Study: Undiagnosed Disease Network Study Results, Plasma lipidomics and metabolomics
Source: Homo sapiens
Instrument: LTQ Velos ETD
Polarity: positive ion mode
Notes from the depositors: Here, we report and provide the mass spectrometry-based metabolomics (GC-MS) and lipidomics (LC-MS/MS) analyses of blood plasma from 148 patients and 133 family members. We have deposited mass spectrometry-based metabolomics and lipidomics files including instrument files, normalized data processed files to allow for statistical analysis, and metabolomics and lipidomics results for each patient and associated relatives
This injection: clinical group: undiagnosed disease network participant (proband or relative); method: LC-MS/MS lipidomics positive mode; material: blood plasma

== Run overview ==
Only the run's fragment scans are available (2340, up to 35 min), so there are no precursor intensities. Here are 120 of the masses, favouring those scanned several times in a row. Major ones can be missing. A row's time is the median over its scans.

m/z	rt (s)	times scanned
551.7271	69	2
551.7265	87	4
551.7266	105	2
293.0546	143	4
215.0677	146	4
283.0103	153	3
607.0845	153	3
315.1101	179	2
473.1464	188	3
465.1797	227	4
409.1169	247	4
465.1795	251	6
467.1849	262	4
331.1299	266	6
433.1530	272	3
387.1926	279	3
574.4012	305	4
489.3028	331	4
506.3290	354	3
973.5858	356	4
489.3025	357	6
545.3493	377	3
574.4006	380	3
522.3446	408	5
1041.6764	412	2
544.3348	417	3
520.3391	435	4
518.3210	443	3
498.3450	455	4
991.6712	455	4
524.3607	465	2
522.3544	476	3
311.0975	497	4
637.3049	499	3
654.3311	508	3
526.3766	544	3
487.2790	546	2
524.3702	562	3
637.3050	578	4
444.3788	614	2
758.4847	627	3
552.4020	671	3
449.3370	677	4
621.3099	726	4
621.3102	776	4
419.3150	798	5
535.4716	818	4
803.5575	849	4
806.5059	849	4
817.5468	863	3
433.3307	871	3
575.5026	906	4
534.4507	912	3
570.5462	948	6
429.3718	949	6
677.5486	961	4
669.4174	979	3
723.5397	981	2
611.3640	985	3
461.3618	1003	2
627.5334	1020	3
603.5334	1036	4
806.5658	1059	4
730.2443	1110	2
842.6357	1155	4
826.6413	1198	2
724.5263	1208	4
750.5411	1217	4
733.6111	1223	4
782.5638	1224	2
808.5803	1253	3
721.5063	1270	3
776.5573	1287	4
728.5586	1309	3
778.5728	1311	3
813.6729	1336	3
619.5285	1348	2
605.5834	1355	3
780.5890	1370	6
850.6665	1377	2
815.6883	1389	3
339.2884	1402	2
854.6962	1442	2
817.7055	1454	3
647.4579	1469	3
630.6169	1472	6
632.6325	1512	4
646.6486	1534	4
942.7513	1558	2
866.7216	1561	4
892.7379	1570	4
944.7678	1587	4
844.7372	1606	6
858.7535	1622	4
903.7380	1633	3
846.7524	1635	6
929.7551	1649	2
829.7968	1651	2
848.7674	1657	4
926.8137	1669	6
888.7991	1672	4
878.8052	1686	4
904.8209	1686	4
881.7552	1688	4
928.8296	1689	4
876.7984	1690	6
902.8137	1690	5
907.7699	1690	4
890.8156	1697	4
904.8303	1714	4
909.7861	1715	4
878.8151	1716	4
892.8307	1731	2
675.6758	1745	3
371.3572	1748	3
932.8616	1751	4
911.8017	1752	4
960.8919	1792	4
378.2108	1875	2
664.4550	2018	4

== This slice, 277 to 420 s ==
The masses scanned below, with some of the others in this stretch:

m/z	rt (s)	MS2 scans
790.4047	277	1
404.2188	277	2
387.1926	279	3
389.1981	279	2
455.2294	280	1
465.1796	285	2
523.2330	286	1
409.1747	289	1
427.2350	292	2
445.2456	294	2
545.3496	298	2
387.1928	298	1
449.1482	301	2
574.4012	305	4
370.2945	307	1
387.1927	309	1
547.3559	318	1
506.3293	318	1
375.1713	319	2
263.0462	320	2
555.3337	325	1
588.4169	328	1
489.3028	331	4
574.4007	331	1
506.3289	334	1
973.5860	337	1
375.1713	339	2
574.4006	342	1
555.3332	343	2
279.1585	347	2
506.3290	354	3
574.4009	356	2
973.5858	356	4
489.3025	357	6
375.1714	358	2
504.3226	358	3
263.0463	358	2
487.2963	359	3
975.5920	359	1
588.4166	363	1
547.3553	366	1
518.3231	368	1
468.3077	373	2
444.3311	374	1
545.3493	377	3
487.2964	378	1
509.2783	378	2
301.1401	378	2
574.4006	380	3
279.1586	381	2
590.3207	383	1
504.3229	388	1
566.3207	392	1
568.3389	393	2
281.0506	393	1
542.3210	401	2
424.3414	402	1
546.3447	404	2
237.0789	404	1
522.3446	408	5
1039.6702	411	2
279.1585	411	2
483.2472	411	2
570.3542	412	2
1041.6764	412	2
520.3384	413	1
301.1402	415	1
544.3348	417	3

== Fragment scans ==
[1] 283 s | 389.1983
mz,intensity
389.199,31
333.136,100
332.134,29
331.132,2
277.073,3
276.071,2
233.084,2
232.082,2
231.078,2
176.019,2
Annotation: Neutral losses: C4H8 to 333.136. Ranked ion formulas (unconfirmed): C22H30ClN2O2+ 0.15.

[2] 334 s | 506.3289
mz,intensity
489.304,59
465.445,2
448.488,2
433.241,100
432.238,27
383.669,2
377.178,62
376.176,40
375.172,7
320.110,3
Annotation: Neutral losses: NH3 to 489.304. Ranked ion formulas (unconfirmed): C29H48NO4S+ 0.53; C32H45ClN3+ 0.13; C23H49NNaO9+ 0.10. If C29H48NO4S+: fragment formulas: 489.304 C29H45O4S+, 433.241 C25H37O4S+, 377.178 C21H29O4S+.

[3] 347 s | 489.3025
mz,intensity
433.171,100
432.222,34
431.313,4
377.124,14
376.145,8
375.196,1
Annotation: Tentative composition C29H44O4P+. The selected precursor is its M+2 isotope peak.

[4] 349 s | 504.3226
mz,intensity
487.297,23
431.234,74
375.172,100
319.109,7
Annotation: Tentative composition C29H47NO4P+.
Chance of each structure for C29H43O4P [M+NH4]+: CC(C)(C)c1cc2c(c(C(C)(C)C)c1)OP(=O)(O)Oc1c(cc(C(C)(C)C)cc1C(C)(C)C)C2 (0.47); something else (0.53)
Fragment ions: 319.109 = C17H20O4P+; 375.172 = C21H28O4P+; 431.234 = C25H36O4P+; 487.297 = C29H44O4P+

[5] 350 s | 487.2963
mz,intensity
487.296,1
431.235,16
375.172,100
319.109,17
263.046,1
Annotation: [M+H]+ of C29H43O4P; best candidate, uncertain: CC(C)(C)c1cc2c(c(C(C)(C)C)c1)OP(=O)(O)Oc1c(cc(C(C)(C)C)cc1C(C)(C)C)C2. Likely class: Organic phosphoric acids and derivatives.
Chance of each structure for C29H43O4P [M+H]+: CC(C)(C)c1cc2c(c(C(C)(C)C)c1)OP(=O)(O)Oc1c(cc(C(C)(C)C)cc1C(C)(C)C)C2 (0.54); CC(C)(C)c1ccc2c(C(C)(C)C)c1Cc1c(C(C)(C)C)ccc(c1C(C)(C)C)OP(=O)(O)O2 (0.04); COP1(=O)Oc2c(cc(C(C)(C)C)cc2C(C)(C)C)-c2cc(C(C)(C)C)cc(C(C)(C)C)c2O1 (0.04); CC(C)(C)c1cc2c(c(C(C)(C)C)c1)Cc1c(cc(C(C)(C)C)cc1C(C)(C)C)OP(=O)(O)O2 (0.04); something else (0.34)
Fragment ions: 319.109 = C17H20O4P+; 375.172 = C21H28O4P+; 431.235 = C25H36O4P+; 487.296 = C29H44O4P+ (precursor)

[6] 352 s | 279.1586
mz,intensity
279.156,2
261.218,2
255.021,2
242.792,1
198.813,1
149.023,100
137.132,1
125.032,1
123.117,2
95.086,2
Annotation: [M+H]+ of C16H22O4; a weak lead is Dibutyl phthalate, CCCCOC(=O)c1ccccc1C(=O)OCCCC or something close to it. Likely class: Benzene and substituted derivatives.
Fragment ions: 149.023 = C8H5O3+; 279.156 = C16H23O4+ (precursor)

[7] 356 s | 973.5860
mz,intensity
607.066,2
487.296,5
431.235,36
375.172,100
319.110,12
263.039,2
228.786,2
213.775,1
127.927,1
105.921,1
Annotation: Tentative composition C58H87O8P2+.
Fragment ions: 319.110 = C17H20O4P+; 375.172 = C21H28O4P+; 431.235 = C25H36O4P+

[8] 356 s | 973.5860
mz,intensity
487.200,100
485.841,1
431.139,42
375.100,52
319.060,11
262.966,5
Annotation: Tentative composition C58H87O8P2+. A better scan would help confirm this.
Fragment ions: 319.060 = C19H11O5+; 487.200 = C23H37O7P2+

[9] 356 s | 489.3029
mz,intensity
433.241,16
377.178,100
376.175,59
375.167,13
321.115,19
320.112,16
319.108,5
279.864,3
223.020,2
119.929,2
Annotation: Tentative composition C29H44O4P+. The selected precursor is its M+2 isotope peak.

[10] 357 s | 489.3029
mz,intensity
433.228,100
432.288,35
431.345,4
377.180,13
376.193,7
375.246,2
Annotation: Tentative composition C29H44O4P+. The selected precursor is its M+2 isotope peak.

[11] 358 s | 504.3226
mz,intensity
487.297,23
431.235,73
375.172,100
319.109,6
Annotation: Tentative composition C29H47NO4P+.
Chance of each structure for C29H43O4P [M+NH4]+: CC(C)(C)c1cc2c(c(C(C)(C)C)c1)OP(=O)(O)Oc1c(cc(C(C)(C)C)cc1C(C)(C)C)C2 (0.47); something else (0.53)
Fragment ions: 319.109 = C17H20O4P+; 375.172 = C21H28O4P+; 431.235 = C25H36O4P+; 487.297 = C29H44O4P+

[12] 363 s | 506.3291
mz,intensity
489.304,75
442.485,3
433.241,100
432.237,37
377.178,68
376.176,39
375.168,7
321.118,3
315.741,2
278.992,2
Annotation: Neutral losses: NH3 to 489.304. Ranked ion formulas (unconfirmed): C29H48NO4S+ 0.61; C23H49NNaO9+ 0.13. If C29H48NO4S+: peaks explained: 489.304 C29H45O4S+, 433.241 C25H37O4S+, 377.178 C21H29O4S+.

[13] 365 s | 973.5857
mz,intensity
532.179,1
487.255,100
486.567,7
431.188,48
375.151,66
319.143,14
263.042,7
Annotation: Tentative composition C58H87O8P2+. A better scan would help confirm this.
Fragment ions: 319.143 = C11H29O6P2+

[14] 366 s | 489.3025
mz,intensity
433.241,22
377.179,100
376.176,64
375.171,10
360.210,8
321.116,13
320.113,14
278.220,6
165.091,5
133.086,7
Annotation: Tentative composition C29H44O4P+. The selected precursor is its M+2 isotope peak.

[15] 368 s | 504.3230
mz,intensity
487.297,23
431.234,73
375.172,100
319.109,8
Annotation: Tentative composition C29H47NO4P+.
Chance of each structure for C29H43O4P [M+NH4]+: CC(C)(C)c1cc2c(c(C(C)(C)C)c1)OP(=O)(O)Oc1c(cc(C(C)(C)C)cc1C(C)(C)C)C2 (0.47); something else (0.53)
Fragment ions: 319.109 = C17H20O4P+; 375.172 = C21H28O4P+; 431.234 = C25H36O4P+; 487.297 = C29H44O4P+

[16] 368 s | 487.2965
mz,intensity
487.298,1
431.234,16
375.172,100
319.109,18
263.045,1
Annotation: [M+H]+ of C29H43O4P; best candidate, uncertain: CC(C)(C)c1cc2c(c(C(C)(C)C)c1)OP(=O)(O)Oc1c(cc(C(C)(C)C)cc1C(C)(C)C)C2. Likely class: Organic phosphoric acids and derivatives.
Chance of each structure for C29H43O4P [M+H]+: CC(C)(C)c1cc2c(c(C(C)(C)C)c1)OP(=O)(O)Oc1c(cc(C(C)(C)C)cc1C(C)(C)C)C2 (0.54); CC(C)(C)c1ccc2c(C(C)(C)C)c1Cc1c(C(C)(C)C)ccc(c1C(C)(C)C)OP(=O)(O)O2 (0.04); COP1(=O)Oc2c(cc(C(C)(C)C)cc2C(C)(C)C)-c2cc(C(C)(C)C)cc(C(C)(C)C)c2O1 (0.04); CC(C)(C)c1cc2c(c(C(C)(C)C)c1)Cc1c(cc(C(C)(C)C)cc1C(C)(C)C)OP(=O)(O)O2 (0.04); something else (0.34)
Fragment ions: 319.109 = C17H20O4P+; 375.172 = C21H28O4P+; 431.234 = C25H36O4P+; 487.298 = C29H44O4P+ (precursor)

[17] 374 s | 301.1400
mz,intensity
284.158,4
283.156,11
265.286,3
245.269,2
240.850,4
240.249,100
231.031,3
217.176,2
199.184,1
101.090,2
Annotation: Ion formula C16H22NaO4+; adduct and structure open. This ion alone may not settle the call.

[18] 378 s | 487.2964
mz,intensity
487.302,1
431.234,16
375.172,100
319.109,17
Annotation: [M+H]+ of C29H43O4P; best candidate, uncertain: CC(C)(C)c1cc2c(c(C(C)(C)C)c1)OP(=O)(O)Oc1c(cc(C(C)(C)C)cc1C(C)(C)C)C2. Likely class: Organic phosphoric acids and derivatives.
Chance of each structure for C29H43O4P [M+H]+: CC(C)(C)c1cc2c(c(C(C)(C)C)c1)OP(=O)(O)Oc1c(cc(C(C)(C)C)cc1C(C)(C)C)C2 (0.53); CC(C)(C)c1ccc2c(C(C)(C)C)c1Cc1c(C(C)(C)C)ccc(c1C(C)(C)C)OP(=O)(O)O2 (0.04); COP1(=O)Oc2c(cc(C(C)(C)C)cc2C(C)(C)C)-c2cc(C(C)(C)C)cc(C(C)(C)C)c2O1 (0.04); CC(C)(C)c1cc2c(c(C(C)(C)C)c1)Cc1c(cc(C(C)(C)C)cc1C(C)(C)C)OP(=O)(O)O2 (0.04); something else (0.35)
Fragment ions: 319.109 = C17H20O4P+; 375.172 = C21H28O4P+; 431.234 = C25H36O4P+; 487.302 = C29H44O4P+ (precursor)

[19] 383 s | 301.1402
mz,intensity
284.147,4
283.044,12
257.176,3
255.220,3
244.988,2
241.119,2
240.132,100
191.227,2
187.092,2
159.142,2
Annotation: Ion formula C16H22NaO4+; adduct and structure open. This ion alone may not settle the call.

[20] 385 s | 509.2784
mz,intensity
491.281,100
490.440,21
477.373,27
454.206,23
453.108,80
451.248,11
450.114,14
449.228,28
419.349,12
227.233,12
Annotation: Tentative composition C29H43NaO4P+. This ion alone may not settle the call.

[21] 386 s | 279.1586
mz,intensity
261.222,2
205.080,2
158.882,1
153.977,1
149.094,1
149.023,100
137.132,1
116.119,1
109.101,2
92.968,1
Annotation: [M+H]+ of C16H22O4; a weak lead is Dibutyl phthalate, CCCCOC(=O)c1ccccc1C(=O)OCCCC or something close to it. Likely class: Benzene and substituted derivatives.
Fragment ions: 149.023 = C8H5O3+

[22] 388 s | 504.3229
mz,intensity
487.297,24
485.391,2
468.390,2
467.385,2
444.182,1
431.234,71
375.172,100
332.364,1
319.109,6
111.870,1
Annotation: Tentative composition C29H47NO4P+.
Chance of each structure for C29H43O4P [M+NH4]+: CC(C)(C)c1cc2c(c(C(C)(C)C)c1)OP(=O)(O)Oc1c(cc(C(C)(C)C)cc1C(C)(C)C)C2 (0.47); something else (0.53)
Fragment ions: 319.109 = C17H20O4P+; 375.172 = C21H28O4P+; 431.234 = C25H36O4P+; 487.297 = C29H44O4P+

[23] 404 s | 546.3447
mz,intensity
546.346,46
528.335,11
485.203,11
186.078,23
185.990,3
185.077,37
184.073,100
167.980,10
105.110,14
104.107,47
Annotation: Neutral losses: H2O to 528.335. Low-mass fragments fit 104.107 C5H14NO+.

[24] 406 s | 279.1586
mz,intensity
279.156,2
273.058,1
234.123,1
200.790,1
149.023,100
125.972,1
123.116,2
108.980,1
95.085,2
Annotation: [M+H]+ of C16H22O4; a weak lead is Dibutyl phthalate, CCCCOC(=O)c1ccccc1C(=O)OCCCC or something close to it. Likely class: Benzene and substituted derivatives.
Fragment ions: 149.023 = C8H5O3+; 279.156 = C16H23O4+ (precursor)

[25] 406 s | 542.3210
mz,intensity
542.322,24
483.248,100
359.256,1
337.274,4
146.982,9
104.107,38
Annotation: Ion C26H50NNaO7P+, likely [M+Na]+ of C26H50NO7P; structure open. Likely class: Glycerophospholipids.
Fragment ions: 104.107 = C5H14NO+; 146.982 = C2H5NaO4P+; 483.248 = C23H41NaO7P+; 542.322 = C26H50NNaO7P+ (precursor)

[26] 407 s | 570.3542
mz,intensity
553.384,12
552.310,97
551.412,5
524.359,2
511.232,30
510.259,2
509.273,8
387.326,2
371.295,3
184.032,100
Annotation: Ion formula C30H53NO7P+; adduct and structure open. A better scan would help confirm this. Much of the strong signal is not assigned to this ion.

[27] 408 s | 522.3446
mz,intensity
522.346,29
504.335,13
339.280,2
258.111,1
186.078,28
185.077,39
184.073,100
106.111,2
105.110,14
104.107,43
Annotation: Tentatively the lipid LPC 18:2 (C26H50NO7P, [M+H]+). The selected precursor is its M+2 isotope peak.

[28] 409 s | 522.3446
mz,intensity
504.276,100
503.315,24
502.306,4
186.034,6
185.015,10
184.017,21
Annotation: Tentative composition C26H51NO7P+. The selected precursor is its M+2 isotope peak.

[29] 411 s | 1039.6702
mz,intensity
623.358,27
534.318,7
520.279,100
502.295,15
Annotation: Tentative composition C52H101N2O14P2+. A better scan would help confirm this. Much of the strong signal is not assigned to this ion.

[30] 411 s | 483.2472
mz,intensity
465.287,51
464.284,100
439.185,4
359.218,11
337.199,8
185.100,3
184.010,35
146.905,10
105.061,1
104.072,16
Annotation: Tentative composition C23H41NaO7P+. This ion alone may not settle the call. Much of the strong signal is not assigned to this ion.

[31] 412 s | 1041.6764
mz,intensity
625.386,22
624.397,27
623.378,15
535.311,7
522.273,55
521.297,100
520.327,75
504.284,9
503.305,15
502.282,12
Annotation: Tentative composition C52H101N2O14P2+. The selected precursor is its M+2 isotope peak.

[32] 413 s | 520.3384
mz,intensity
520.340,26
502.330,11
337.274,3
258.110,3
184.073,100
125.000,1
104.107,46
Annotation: [M+H]+ of LPC 18:2, C26H50NO7P (rule-based lipid annotation).
Fragment ions: 104.107 = C5H14NO+; 184.073 = C5H15NO4P+; 502.330 = C26H49NO6P+; 520.340 = C26H51NO7P+ (precursor)

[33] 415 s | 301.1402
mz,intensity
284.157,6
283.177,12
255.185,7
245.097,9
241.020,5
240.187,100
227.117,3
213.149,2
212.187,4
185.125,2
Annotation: Tentative composition C16H22NaO4+. A better scan would help confirm this.

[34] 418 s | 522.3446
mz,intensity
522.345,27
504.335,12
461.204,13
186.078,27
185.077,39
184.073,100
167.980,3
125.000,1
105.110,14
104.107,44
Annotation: Neutral losses: H2O to 504.335. Low-mass fragments fit 104.107 C5H14NO+.

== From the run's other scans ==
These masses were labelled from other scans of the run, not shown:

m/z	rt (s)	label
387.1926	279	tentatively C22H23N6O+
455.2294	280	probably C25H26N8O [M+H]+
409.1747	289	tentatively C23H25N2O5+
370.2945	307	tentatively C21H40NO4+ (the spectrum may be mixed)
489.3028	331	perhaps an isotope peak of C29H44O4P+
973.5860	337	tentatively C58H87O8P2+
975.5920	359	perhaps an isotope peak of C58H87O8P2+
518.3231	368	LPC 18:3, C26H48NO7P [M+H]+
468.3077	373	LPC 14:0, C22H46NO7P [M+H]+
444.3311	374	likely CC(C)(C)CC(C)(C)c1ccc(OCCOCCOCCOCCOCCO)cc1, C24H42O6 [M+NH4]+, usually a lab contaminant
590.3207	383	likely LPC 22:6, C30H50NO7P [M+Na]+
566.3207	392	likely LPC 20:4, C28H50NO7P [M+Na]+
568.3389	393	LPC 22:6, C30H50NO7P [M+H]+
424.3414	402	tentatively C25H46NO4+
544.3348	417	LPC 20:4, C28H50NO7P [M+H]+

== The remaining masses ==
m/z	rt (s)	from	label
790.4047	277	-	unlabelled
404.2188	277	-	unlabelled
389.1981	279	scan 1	unlabelled
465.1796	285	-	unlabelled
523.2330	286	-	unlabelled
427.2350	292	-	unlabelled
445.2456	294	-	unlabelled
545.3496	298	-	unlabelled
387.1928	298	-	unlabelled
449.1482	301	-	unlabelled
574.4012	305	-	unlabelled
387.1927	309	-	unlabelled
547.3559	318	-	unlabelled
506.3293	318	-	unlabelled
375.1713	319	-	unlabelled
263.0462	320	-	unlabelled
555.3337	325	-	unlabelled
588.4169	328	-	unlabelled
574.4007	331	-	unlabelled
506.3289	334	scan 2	unlabelled
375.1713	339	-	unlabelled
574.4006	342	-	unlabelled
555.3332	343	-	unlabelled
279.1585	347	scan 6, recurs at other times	tentatively Dibutyl phthalate or an isomer, C16H22O4 [M+H]+, usually a lab contaminant (perhaps background, or a peak's tail)
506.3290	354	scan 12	unlabelled
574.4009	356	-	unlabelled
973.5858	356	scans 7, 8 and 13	tentatively C58H87O8P2+
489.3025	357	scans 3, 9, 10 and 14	perhaps an isotope peak of C29H44O4P+
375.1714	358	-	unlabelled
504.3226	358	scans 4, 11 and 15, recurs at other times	tentatively C29H47NO4P+ (perhaps background, or a peak's tail)
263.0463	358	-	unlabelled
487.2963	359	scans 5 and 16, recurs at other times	tentatively CC(C)(C)c1cc2c(c(C(C)(C)C)c1)OP(=O)(O)Oc1c(cc(C(C)(C)C)cc1C(C)(C)C)C2, C29H43O4P [M+H]+, usually a lab contaminant (perhaps background, or a peak's tail)
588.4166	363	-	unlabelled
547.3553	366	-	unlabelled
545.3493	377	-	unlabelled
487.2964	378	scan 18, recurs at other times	tentatively CC(C)(C)c1cc2c(c(C(C)(C)C)c1)OP(=O)(O)Oc1c(cc(C(C)(C)C)cc1C(C)(C)C)C2, C29H43O4P [M+H]+, usually a lab contaminant (perhaps background, or a peak's tail)
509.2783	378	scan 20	tentatively C29H43NaO4P+
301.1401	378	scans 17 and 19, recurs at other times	probably C16H22NaO4+ (perhaps background, or a peak's tail)
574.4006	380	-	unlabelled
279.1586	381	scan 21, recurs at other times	tentatively Dibutyl phthalate or an isomer, C16H22O4 [M+H]+, usually a lab contaminant (perhaps background, or a peak's tail)
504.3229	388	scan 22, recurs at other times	tentatively C29H47NO4P+ (perhaps background, or a peak's tail)
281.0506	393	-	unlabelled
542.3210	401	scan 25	probably C26H50NO7P [M+Na]+
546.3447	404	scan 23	unlabelled
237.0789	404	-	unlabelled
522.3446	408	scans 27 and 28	perhaps an isotope peak of C26H51NO7P+
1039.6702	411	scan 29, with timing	probably [2M+H]+ of the molecule that gives 520.3384 (LPC 18:2)
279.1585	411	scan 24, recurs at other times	tentatively Dibutyl phthalate or an isomer, C16H22O4 [M+H]+, usually a lab contaminant (perhaps background, or a peak's tail)
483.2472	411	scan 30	tentatively C23H41NaO7P+ (the spectrum may be mixed)
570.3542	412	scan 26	probably C30H53NO7P+ (the spectrum may be mixed)
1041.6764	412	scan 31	perhaps an isotope peak of C52H101N2O14P2+
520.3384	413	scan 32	LPC 18:2, C26H50NO7P [M+H]+
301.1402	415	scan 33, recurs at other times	tentatively C16H22NaO4+ (perhaps background, or a peak's tail)

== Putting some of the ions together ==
- At 413 s, 2 masses probably come from one molecule, LPC 18:2 (C26H50NO7P): 520.3384 [M+H]+ and 1039.6702 [2M+H]+.